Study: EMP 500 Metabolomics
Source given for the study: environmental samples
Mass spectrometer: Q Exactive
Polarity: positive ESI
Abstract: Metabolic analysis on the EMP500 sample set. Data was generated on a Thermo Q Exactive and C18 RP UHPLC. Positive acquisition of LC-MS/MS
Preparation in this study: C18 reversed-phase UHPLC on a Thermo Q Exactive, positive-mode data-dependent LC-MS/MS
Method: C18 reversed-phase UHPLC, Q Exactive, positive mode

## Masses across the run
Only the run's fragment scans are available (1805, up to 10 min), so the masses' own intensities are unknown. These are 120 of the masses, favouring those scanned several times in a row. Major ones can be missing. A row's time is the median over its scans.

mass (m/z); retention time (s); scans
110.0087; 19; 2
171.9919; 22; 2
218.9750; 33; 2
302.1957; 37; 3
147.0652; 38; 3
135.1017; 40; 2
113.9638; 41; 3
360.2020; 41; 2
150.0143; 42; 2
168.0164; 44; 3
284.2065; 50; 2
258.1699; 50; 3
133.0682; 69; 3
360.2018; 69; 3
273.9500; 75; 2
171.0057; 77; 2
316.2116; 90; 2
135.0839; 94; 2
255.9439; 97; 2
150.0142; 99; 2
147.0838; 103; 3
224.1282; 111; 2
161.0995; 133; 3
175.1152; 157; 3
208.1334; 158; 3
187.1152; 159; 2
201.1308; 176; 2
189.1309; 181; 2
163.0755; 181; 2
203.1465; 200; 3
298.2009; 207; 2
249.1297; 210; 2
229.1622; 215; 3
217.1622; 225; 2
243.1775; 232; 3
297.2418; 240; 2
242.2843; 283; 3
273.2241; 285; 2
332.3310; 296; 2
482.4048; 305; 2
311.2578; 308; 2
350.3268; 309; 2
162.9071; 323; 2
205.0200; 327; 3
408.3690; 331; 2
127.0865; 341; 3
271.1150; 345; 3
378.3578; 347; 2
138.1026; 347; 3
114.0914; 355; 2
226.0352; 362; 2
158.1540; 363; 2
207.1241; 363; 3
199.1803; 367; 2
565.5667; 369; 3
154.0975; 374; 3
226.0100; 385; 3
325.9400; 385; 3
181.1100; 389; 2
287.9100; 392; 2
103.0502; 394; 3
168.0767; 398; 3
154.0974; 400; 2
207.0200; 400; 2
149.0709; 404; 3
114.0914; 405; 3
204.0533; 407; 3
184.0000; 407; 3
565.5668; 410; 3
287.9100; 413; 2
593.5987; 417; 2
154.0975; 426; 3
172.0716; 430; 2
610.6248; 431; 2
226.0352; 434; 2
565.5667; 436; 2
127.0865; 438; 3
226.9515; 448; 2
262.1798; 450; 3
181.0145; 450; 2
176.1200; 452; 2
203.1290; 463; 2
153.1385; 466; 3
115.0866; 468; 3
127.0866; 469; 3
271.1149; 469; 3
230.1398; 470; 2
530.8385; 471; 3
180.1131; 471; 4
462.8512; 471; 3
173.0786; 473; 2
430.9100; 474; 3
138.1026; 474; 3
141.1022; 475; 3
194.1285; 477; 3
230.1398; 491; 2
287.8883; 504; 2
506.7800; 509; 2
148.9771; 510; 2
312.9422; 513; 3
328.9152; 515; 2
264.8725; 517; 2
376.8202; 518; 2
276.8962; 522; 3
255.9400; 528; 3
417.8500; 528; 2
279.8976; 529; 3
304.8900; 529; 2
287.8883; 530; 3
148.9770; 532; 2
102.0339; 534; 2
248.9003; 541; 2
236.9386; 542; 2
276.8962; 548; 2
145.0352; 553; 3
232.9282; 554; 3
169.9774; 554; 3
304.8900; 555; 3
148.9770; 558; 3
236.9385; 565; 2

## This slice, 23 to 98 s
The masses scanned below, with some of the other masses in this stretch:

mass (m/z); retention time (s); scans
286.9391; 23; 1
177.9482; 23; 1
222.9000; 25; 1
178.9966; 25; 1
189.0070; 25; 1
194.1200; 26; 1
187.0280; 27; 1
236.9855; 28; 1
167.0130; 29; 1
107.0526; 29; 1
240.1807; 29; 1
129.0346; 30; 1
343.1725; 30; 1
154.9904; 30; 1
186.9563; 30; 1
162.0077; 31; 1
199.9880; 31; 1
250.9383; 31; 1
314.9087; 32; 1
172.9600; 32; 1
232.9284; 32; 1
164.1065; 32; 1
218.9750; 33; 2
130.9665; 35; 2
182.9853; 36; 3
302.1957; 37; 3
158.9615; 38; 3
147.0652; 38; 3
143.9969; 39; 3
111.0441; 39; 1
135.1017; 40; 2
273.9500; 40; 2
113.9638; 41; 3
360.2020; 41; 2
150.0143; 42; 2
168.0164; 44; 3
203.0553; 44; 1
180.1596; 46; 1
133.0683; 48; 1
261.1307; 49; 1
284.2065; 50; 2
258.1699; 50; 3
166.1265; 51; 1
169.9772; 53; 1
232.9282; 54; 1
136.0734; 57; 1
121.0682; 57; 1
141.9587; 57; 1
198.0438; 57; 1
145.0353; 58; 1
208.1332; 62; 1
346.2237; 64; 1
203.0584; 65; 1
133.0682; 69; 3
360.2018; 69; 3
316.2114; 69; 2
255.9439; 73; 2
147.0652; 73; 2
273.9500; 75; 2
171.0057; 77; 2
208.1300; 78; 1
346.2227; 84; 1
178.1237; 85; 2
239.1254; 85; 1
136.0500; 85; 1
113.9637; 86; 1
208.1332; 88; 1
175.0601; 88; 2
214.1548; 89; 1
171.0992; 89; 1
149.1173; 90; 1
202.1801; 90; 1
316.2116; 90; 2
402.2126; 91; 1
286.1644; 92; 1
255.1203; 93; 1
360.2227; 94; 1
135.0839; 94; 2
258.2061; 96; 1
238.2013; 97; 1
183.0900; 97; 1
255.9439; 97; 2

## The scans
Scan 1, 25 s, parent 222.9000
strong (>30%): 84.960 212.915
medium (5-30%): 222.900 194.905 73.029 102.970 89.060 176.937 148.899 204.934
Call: Likely inorganic or metal-containing ion. Estimated probability 0.80.

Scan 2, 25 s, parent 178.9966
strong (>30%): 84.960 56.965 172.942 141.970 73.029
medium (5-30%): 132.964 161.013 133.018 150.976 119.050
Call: Likely inorganic or metal-containing ion. Estimated probability 0.65.

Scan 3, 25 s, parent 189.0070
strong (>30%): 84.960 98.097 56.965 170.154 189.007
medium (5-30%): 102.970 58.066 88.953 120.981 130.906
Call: Reads as calcium adduct ion (CaC5H9O5+). This scan alone may not settle the call. Estimated probability 0.95.

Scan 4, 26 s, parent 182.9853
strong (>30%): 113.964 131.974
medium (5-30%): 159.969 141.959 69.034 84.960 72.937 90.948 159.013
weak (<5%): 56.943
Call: Likely inorganic or metal-containing ion. Estimated probability 0.80.

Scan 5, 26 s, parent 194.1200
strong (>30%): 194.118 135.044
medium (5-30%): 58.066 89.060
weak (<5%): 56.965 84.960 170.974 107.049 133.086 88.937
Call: Ion C11H16NO2+, likely [M+H]+ of C11H15NO2; structure open. Estimated probability 0.83.
Structure candidates for C11H15NO2 [M+H]+, most likely first: Butyl 4-aminobenzoate, CCCCOC(=O)c1ccc(N)cc1 (0.20); pentyl pyridine-4-carboxylate, CCCCCOC(=O)c1ccncc1 (0.04); other (0.76)
Peak formulas, by exact mass: 58.066: C3H8N+; 107.049: C7H7O+; 135.044: C8H7O2+; 194.118: C11H16NO2+ (precursor)

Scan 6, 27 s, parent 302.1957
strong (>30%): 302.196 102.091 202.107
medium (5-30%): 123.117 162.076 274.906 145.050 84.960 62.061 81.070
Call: [M+H]+ of C15H27NO5; a weak lead is CC1(C)CC(OC(=O)CCC(=O)O)CC(C)(C)N1CCO or something close to it. Estimated probability 0.50.
Peak formulas, by exact mass: 62.061: C2H8NO+; 81.070: C6H9+; 102.091: C5H12NO+; 123.117: C9H15+; 145.050: C6H9O4+; 162.076: C6H12NO4+; 202.107: C9H16NO4+; 302.196: C15H28NO5+ (precursor)

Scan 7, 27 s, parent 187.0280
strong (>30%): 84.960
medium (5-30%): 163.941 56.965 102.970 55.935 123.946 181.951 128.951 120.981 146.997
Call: Likely inorganic or metal-containing ion. Estimated probability 0.65.

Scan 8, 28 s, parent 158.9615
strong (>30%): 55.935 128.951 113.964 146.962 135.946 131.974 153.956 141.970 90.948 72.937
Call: Likely salt cluster ion. Estimated probability 0.80.

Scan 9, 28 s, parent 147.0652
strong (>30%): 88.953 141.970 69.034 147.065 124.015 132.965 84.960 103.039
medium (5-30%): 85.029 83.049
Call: The ion is C6H11O4+. Much of the strong signal is not assigned to this ion.

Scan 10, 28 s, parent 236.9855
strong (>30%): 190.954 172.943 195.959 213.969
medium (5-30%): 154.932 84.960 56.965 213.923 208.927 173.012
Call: Likely inorganic or metal-containing ion. Estimated probability 0.80.

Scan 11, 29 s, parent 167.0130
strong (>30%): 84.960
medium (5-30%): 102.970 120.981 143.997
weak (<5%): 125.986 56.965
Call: Likely inorganic or metal-containing ion. Estimated probability 0.80.

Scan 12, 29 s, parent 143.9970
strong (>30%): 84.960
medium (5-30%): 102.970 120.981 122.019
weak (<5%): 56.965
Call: Likely inorganic or metal-containing ion. Estimated probability 0.80.

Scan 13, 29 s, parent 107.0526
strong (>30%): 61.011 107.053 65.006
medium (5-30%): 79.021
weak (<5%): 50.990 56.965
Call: Ion C4H11OS+, likely [M+H]+ of C4H10OS; structure open. Estimated probability 0.97.
Structure candidates for C4H10OS [M+H]+, most likely first: Diethyl sulfoxide, CCS(=O)CC (0.31); C=[SH](=O)CCC (0.04); other (0.65)
Peak formulas, by exact mass: 61.011: C2H5S+; 65.006: CH5OS+; 79.021: C2H7OS+; 107.053: C4H11OS+ (precursor)

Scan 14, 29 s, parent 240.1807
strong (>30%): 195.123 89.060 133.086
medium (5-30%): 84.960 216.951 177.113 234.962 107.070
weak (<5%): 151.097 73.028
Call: [M+NH4]+ of C10H22O5, probably 3,6,9,12-Tetraoxatetradecan-1-ol, CCOCCOCCOCCOCCO. Estimated probability 0.72. Likely class: Organooxygen compounds.
Structure candidates for C10H22O5 [M+NH4]+, most likely first: 3,6,9,12-Tetraoxatetradecan-1-ol, CCOCCOCCOCCOCCO (0.72); other (0.28)
Peak formulas, by exact mass: 89.060: C4H9O2+; 107.070: C4H11O3+ (*OCCOCCO); 151.097: C6H15O4+ (*OCCOCCOCCO); 177.113: C8H17O4+; 195.123: C8H19O5+

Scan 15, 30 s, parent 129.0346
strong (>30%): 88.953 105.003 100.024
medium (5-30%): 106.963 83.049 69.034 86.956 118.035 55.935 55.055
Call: Appears at about the same time as scan 13, and the two masses fit one molecule, C4H10OS, as [M+H]+ there and [M+Na]+ here. That would make the ion C4H10NaOS+.

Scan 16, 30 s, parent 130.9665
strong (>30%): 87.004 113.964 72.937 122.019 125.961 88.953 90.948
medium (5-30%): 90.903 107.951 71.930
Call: Reads as iron adduct ion (FeC2H5NO2+). Estimated probability 0.97.

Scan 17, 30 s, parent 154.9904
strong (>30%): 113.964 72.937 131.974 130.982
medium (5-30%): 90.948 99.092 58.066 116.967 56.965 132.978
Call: Likely inorganic or metal-containing ion. Estimated probability 0.80.

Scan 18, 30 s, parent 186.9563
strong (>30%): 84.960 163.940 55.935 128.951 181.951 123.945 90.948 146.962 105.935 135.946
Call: Likely inorganic or metal-containing ion. Estimated probability 0.80.

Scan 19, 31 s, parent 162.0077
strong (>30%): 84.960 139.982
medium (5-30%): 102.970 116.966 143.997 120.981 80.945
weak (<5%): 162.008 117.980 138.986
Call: Likely inorganic or metal-containing ion. Estimated probability 0.80.

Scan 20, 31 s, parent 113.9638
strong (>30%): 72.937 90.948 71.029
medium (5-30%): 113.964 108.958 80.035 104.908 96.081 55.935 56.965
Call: Reads as iron adduct ion (FeC2H4NO+). Estimated probability 0.97.

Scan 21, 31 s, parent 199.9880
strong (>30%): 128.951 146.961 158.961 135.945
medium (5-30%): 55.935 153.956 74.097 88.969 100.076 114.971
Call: Likely inorganic or metal-containing ion. Estimated probability 0.80.

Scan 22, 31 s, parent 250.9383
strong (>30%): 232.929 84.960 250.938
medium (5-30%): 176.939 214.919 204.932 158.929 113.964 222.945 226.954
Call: Likely inorganic or metal-containing ion. Estimated probability 0.80.

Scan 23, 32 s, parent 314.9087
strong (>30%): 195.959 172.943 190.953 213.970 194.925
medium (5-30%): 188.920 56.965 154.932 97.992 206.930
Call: Likely inorganic or metal-containing ion. Estimated probability 0.80.

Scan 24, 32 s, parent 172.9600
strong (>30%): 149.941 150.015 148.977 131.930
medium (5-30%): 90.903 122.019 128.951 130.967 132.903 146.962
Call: Likely inorganic or metal-containing ion. Estimated probability 0.80.

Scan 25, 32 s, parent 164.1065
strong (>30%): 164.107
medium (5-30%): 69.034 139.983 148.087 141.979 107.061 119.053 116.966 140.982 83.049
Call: Best ion formula, uncertain: C10H14NO+.

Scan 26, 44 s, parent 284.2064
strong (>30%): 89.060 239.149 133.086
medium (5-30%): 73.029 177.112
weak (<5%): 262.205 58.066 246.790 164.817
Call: Ion C12H30NO6+, likely [M+NH4]+ of C12H26O6; structure open. Estimated probability 0.92. Likely class: Organooxygen compounds.
Structure candidates for C12H26O6 [M+NH4]+, most likely first: 3,6,9,12,15-Pentaoxaheptadecan-1-ol, CCOCCOCCOCCOCCOCCO (0.54); other (0.46)
Peak formulas, by exact mass: 73.029: C3H5O2+; 89.060: C4H9O2+; 133.086: C6H13O3+; 239.149: C10H23O6+

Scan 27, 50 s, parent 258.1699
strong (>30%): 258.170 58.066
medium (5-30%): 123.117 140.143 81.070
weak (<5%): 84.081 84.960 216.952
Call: Ion C13H24NO4+, likely [M+H]+ of C13H23NO4; structure open. Estimated probability 0.99.
Structure candidates for C13H23NO4 [M+H]+, most likely first: 4-oxo-4-(2,2,6,6-tetramethylpiperidin-4-yl)oxybutanoic acid, CC1(C)CC(OC(=O)CCC(=O)O)CC(C)(C)N1 (0.39); COC(=O)CC(=O)OC1CC(C)(C)NC(C)(C)C1 (0.07); other (0.54)
Peak formulas, by exact mass: 58.066: C3H8N+; 81.070: C6H9+; 84.081: C5H10N+; 123.117: C9H15+; 140.143: C9H18N+; 258.170: C13H24NO4+ (precursor)

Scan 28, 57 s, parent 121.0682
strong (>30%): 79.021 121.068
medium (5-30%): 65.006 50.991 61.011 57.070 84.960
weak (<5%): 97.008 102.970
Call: Ion C5H13OS+, likely [M+H]+ of C5H12OS; structure open. Estimated probability 0.96.
Peak formulas, by exact mass: 50.991: H3OS+; 57.070: C4H9+; 61.011: C2H5S+; 65.006: CH5OS+; 79.021: C2H7OS+; 121.068: C5H13OS+ (precursor)

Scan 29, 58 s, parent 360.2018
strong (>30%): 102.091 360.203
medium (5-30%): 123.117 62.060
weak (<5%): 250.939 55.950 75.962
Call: Ion C17H30NO7+, likely [M+H]+ of C17H29NO7; structure open. Estimated probability 0.90.
Structure candidates for C17H29NO7 [M+H]+, most likely first: CC1(C)CC(OC(=O)CC(CC(=O)O)C(=O)O)CC(C)(C)N1CCO (in silico) (0.13); other (0.87)
Peak formulas, by exact mass: 62.060: C2H8NO+; 102.091: C5H12NO+; 123.117: C9H15+; 360.203: C17H30NO7+ (precursor)

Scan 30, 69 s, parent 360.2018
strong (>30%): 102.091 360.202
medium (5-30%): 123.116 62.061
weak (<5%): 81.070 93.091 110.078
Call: Ion C17H30NO7+, likely [M+H]+ of C17H29NO7; structure open. Estimated probability 0.91.
Structure candidates for C17H29NO7 [M+H]+, most likely first: CC1(C)CC(OC(=O)CC(CC(=O)O)C(=O)O)CC(C)(C)N1CCO (in silico) (0.13); other (0.87)
Peak formulas, by exact mass: 62.061: C2H8NO+; 81.070: C6H9+; 102.091: C5H12NO+; 123.116: C9H15+; 360.202: C17H30NO7+ (precursor)

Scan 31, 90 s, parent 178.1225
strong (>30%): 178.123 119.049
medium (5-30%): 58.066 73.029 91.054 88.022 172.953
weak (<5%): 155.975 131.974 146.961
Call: The ion is C11H16NO+. Estimated probability 1.00.
Structure candidates for C11H16NO [M]+, most likely first: trimethyl(phenacyl)azanium, C[N+](C)(C)CC(=O)c1ccccc1 (0.40); (2-formylphenyl)methyl-trimethylazanium, C[N+](C)(C)Cc1ccccc1C=O (0.14); (3-formylphenyl)methyl-trimethylazanium, C[N+](C)(C)Cc1cccc(C=O)c1 (0.10); (4-formylphenyl)methyl-trimethylazanium, C[N+](C)(C)Cc1ccc(C=O)cc1 (0.03); other (0.33)
Peak formulas, by exact mass: 58.066: C3H8N+; 91.054: C7H7+; 119.049: C8H7O+; 178.123: C11H16NO+ (precursor)

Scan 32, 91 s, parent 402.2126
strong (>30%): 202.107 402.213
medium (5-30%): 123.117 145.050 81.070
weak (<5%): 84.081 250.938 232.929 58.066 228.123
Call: Ion C19H32NO8+, likely [M+H]+ of C19H31NO8; structure open. Estimated probability 0.97. Likely class: Carboxylic acids and derivatives.
Structure candidates for C19H31NO8 [M+H]+, most likely first: CC1(C)CC(OC(=O)CCC(=O)O)CC(C)(C)N1CCOC(=O)CCC(=O)O (in silico) (0.22); other (0.78)
Peak formulas, by exact mass: 81.070: C6H9+; 123.117: C9H15+; 145.050: C6H9O4+; 202.107: C9H16NO4+; 402.213: C19H32NO8+ (precursor)

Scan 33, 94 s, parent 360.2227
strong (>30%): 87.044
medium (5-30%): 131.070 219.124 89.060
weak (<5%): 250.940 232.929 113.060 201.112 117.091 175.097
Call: The ion is C14H34NO9+. Another ion of the same compound would help confirm this. Estimated probability 0.91.
Peak formulas, by exact mass: 87.044: C4H7O2+; 89.060: C4H9O2+; 131.070: C6H11O3+

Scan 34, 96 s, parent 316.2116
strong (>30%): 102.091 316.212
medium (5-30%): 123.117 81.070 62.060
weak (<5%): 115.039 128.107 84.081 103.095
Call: Ion C16H30NO5+, likely [M+H]+ of C16H29NO5; structure open. Estimated probability 0.91. Likely class: Fatty Acyls.
Structure candidates for C16H29NO5 [M+H]+, most likely first: COC(=O)CCC(=O)OCCN1C(C)(C)CC(O)CC1(C)C (0.11); CC1(C)CC(OC(=O)CCCC(=O)O)CC(C)(C)N1CCO (in silico) (0.03); COC(=O)CCC(=O)OC1CC(C)(C)N(CCO)C(C)(C)C1 (in silico) (0.03); other (0.83)
Peak formulas, by exact mass: 62.060: C2H8NO+; 81.070: C6H9+; 102.091: C5H12NO+; 115.039: C5H7O3+; 123.117: C9H15+; 316.212: C16H30NO5+ (precursor)

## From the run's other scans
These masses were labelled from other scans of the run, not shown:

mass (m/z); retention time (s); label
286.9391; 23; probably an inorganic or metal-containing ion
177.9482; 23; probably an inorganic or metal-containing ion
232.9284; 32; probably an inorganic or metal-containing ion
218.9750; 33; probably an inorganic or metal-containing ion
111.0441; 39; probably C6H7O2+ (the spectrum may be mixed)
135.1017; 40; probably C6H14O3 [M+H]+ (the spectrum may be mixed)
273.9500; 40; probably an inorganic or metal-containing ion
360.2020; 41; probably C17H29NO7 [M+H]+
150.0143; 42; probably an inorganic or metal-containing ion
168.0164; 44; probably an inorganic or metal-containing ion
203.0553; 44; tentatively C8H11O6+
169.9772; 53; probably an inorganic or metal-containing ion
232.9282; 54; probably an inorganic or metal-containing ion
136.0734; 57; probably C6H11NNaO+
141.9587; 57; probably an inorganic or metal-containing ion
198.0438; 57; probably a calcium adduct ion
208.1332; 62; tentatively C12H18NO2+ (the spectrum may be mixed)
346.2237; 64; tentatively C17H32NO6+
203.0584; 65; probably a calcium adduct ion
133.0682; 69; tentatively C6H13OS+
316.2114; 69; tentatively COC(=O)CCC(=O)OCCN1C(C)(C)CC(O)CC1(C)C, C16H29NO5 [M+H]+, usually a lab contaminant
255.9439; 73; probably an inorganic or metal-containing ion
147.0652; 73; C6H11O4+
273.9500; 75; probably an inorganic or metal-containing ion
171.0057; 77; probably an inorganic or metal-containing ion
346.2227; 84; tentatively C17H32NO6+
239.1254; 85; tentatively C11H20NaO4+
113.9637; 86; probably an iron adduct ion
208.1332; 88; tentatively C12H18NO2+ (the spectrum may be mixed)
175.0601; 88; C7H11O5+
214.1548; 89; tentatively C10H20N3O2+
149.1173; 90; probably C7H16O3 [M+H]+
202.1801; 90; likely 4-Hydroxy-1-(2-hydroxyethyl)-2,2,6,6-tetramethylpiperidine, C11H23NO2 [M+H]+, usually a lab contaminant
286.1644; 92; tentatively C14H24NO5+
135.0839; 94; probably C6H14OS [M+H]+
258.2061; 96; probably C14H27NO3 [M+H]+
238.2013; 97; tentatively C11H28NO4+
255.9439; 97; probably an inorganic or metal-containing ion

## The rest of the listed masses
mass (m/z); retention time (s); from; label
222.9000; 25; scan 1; probably an inorganic or metal-containing ion
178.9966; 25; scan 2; probably an inorganic or metal-containing ion
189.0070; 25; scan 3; probably a calcium adduct ion
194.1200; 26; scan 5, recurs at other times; probably C11H15NO2 [M+H]+ (perhaps background, or a peak's tail)
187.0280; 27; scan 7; probably an inorganic or metal-containing ion
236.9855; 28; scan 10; probably an inorganic or metal-containing ion
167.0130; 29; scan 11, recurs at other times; probably an inorganic or metal-containing ion (perhaps background, or a peak's tail)
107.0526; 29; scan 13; probably C4H10OS [M+H]+
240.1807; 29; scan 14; likely 3,6,9,12-Tetraoxatetradecan-1-ol, C10H22O5 [M+NH4]+, usually a lab contaminant
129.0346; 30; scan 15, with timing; probably [M+Na]+ of the molecule that gives 107.0526 (C4H10OS)
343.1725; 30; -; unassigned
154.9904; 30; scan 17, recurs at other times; probably an inorganic or metal-containing ion (perhaps background, or a peak's tail)
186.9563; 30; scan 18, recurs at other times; probably an inorganic or metal-containing ion (perhaps background, or a peak's tail)
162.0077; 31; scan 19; probably an inorganic or metal-containing ion
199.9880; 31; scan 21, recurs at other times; probably an inorganic or metal-containing ion (perhaps background, or a peak's tail)
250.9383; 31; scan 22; probably an inorganic or metal-containing ion
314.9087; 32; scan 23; probably an inorganic or metal-containing ion
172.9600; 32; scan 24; probably an inorganic or metal-containing ion
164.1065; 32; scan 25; tentatively C10H14NO+
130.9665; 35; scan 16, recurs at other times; probably an iron adduct ion (perhaps background, or a peak's tail)
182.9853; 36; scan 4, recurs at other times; probably an inorganic or metal-containing ion (perhaps background, or a peak's tail)
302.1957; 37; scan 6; tentatively CC1(C)CC(OC(=O)CCC(=O)O)CC(C)(C)N1CCO or an isomer, C15H27NO5 [M+H]+, usually a lab contaminant
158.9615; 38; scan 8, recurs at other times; probably a salt cluster ion (perhaps background, or a peak's tail)
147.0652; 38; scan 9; probably C6H11O4+ (the spectrum may be mixed)
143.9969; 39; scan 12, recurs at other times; probably an inorganic or metal-containing ion (perhaps background, or a peak's tail)
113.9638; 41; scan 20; probably an iron adduct ion
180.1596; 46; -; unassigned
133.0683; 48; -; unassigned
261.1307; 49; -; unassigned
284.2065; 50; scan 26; probably C12H26O6 [M+NH4]+
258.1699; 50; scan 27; probably C13H23NO4 [M+H]+
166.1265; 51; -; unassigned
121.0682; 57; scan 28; probably C5H12OS [M+H]+
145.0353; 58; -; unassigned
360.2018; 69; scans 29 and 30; probably C17H29NO7 [M+H]+
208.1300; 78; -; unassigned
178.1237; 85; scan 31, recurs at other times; C11H16NO+ (perhaps background, or a peak's tail)
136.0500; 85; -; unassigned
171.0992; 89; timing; probably [M+Na]+ of the molecule that gives 149.1173 (C7H16O3)
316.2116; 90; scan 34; probably C16H29NO5 [M+H]+
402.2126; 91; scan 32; probably C19H31NO8 [M+H]+
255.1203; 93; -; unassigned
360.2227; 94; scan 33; probably C14H34NO9+
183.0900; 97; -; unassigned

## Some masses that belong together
- At 29 s, 2 masses probably come from one molecule, C4H10OS: 107.0526 [M+H]+ and 129.0346 [M+Na]+.
- At 90 s, 2 masses probably come from one molecule, C7H16O3: 149.1173 [M+H]+ and 171.0992 [M+Na]+.